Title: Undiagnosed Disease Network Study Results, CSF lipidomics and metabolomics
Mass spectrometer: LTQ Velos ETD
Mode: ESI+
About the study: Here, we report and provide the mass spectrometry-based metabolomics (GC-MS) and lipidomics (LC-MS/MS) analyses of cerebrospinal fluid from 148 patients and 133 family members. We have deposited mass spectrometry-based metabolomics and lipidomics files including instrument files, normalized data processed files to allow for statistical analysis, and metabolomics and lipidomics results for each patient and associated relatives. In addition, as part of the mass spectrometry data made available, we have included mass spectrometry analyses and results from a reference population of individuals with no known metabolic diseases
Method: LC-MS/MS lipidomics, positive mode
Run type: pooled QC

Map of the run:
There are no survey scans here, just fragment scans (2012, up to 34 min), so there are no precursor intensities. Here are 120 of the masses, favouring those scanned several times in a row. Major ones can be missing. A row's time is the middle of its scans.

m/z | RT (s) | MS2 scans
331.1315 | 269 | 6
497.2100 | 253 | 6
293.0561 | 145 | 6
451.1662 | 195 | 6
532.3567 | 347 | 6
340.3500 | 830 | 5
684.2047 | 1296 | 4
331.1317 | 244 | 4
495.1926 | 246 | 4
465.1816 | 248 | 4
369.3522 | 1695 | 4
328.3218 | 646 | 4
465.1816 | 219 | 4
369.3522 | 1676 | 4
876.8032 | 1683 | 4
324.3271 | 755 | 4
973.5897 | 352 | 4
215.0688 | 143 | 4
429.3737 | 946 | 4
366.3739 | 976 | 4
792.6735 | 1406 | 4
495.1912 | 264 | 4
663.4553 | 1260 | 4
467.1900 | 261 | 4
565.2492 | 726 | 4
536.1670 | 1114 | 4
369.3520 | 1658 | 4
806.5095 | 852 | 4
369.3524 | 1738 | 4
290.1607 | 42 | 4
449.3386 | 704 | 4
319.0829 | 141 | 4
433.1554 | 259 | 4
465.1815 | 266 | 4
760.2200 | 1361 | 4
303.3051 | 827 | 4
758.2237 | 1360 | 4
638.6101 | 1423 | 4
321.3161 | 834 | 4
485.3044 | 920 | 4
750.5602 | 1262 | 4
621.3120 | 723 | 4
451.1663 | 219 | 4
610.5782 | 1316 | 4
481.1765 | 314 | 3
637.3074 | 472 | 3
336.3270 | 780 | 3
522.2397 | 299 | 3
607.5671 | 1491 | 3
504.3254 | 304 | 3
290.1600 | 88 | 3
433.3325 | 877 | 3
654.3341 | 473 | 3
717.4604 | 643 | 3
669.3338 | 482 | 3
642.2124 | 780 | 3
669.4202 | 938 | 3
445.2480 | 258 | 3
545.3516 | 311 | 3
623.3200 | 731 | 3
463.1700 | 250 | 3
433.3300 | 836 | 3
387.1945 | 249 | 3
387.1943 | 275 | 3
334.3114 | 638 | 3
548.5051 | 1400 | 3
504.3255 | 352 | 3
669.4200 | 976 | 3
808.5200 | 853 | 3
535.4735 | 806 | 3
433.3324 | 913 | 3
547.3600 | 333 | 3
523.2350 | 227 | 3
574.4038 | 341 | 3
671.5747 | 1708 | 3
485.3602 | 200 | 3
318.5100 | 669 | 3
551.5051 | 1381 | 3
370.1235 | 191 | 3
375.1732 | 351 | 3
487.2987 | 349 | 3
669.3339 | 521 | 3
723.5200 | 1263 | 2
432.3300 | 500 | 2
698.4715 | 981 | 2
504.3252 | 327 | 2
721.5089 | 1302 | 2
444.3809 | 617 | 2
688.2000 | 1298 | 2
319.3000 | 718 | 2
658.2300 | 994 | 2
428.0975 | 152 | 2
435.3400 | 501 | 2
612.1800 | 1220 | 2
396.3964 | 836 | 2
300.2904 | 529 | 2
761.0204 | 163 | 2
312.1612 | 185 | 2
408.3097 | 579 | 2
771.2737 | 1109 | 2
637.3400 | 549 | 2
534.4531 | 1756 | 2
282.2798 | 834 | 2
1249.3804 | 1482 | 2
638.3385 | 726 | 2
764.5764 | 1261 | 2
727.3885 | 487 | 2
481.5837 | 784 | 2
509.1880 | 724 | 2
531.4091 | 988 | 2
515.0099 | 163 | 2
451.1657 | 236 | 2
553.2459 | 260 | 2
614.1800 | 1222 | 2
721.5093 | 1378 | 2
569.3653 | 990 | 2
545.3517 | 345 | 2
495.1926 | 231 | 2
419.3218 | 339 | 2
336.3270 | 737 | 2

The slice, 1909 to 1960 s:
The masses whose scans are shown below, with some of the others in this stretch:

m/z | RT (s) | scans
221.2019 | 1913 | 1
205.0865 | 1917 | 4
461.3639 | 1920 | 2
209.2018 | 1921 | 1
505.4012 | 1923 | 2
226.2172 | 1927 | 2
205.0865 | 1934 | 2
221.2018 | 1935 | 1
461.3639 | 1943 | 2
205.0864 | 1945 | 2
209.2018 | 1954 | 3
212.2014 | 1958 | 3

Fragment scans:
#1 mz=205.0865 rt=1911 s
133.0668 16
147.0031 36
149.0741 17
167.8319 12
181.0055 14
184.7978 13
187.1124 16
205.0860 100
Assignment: Tentative composition C12H13O3+. This scan alone may not settle the call.

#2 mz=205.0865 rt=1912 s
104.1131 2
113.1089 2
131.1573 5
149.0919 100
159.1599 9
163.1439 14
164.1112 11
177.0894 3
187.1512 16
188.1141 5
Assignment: Tentative composition C12H13O3+. This scan alone may not settle the call. Some main peaks are unassigned, so the spectrum may be mixed.

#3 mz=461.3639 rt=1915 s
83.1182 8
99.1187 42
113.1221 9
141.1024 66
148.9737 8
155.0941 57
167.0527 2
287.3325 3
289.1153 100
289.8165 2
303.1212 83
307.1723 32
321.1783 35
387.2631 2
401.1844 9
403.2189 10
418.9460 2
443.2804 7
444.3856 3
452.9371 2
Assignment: Tentative composition C29H49O4+. Another ion of the same compound would help confirm this. Some main peaks are unassigned, so the spectrum may be mixed.

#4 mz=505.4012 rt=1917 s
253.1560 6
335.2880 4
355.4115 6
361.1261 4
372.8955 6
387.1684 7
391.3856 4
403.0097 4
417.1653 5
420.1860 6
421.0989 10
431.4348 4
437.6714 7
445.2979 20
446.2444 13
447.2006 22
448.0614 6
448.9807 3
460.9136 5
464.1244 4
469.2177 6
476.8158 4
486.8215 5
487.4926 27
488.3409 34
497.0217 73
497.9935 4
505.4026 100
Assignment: Tentative composition C30H53N2O4+. This scan alone may not settle the call. Some main peaks are unassigned, so the spectrum may be mixed.

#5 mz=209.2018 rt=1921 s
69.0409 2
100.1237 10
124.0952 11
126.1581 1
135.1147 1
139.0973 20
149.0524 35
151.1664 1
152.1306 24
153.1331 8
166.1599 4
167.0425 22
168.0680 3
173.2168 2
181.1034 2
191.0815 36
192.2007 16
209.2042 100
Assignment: Tentative composition C13H25N2+. This scan alone may not settle the call.

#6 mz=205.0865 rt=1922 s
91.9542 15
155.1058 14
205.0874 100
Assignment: Tentative composition C12H13O3+. This scan alone may not settle the call.

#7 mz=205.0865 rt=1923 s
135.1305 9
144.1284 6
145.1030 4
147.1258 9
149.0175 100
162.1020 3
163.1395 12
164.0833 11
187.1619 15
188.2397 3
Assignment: Ion formula C12H13O3+; adduct and structure open. This scan alone may not settle the call. Some main peaks are unassigned, so the spectrum may be mixed.

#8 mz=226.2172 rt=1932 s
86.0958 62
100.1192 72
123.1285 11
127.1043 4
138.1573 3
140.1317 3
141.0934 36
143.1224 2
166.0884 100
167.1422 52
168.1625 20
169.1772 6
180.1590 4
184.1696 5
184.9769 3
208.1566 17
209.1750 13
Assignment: Tentative composition C14H28NO+. This scan alone may not settle the call.

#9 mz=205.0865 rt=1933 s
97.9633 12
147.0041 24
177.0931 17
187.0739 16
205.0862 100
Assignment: Ion formula C12H13O3+; adduct and structure open. This scan alone may not settle the call.

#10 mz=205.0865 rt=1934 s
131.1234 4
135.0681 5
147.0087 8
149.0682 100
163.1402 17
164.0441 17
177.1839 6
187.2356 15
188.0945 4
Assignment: Tentative composition C12H13O3+. This scan alone may not settle the call. Some main peaks are unassigned, so the spectrum may be mixed.

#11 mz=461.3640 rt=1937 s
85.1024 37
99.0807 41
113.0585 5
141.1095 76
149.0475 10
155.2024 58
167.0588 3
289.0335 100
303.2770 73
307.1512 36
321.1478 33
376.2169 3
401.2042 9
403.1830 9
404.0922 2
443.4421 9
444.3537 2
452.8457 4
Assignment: Tentative composition C29H49O4+. Another ion of the same compound would help confirm this. Some main peaks are unassigned, so the spectrum may be mixed.

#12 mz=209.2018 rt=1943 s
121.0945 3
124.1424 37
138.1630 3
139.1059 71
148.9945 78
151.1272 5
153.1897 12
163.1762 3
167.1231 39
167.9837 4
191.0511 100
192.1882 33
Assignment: Tentative composition C13H25N2+. This scan alone may not settle the call.

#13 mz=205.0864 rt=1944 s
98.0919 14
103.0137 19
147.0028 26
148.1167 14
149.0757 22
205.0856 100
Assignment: Tentative composition C12H13O3+.

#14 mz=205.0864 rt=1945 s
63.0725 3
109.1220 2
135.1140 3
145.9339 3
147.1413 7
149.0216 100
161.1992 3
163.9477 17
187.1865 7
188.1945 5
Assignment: Tentative composition C12H13O3+. Some main peaks are unassigned, so the spectrum may be mixed.

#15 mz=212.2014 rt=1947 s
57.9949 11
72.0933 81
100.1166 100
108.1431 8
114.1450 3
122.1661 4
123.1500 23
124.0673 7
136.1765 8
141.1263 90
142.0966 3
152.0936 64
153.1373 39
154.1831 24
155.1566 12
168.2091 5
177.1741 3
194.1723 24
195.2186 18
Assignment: Tentative composition C13H26NO+.

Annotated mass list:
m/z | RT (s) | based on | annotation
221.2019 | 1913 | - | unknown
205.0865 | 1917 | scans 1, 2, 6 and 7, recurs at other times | tentatively C12H13O3+ (perhaps background, or a peak's tail)
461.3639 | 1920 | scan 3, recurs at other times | tentatively C29H49O4+ (the spectrum may be mixed) (perhaps background, or a peak's tail)
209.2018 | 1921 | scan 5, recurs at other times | tentatively C13H25N2+ (perhaps background, or a peak's tail)
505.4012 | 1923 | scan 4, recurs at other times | tentatively C30H53N2O4+ (the spectrum may be mixed) (perhaps background, or a peak's tail)
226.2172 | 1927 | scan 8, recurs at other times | tentatively C14H28NO+ (perhaps background, or a peak's tail)
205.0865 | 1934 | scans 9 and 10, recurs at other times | probably C12H13O3+ (perhaps background, or a peak's tail)
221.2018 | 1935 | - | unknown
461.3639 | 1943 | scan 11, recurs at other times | tentatively C29H49O4+ (the spectrum may be mixed) (perhaps background, or a peak's tail)
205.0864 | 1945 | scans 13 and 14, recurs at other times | tentatively C12H13O3+ (perhaps background, or a peak's tail)
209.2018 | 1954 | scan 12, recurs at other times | tentatively C13H25N2+ (perhaps background, or a peak's tail)
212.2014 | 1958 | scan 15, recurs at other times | tentatively C13H26NO+ (perhaps background, or a peak's tail)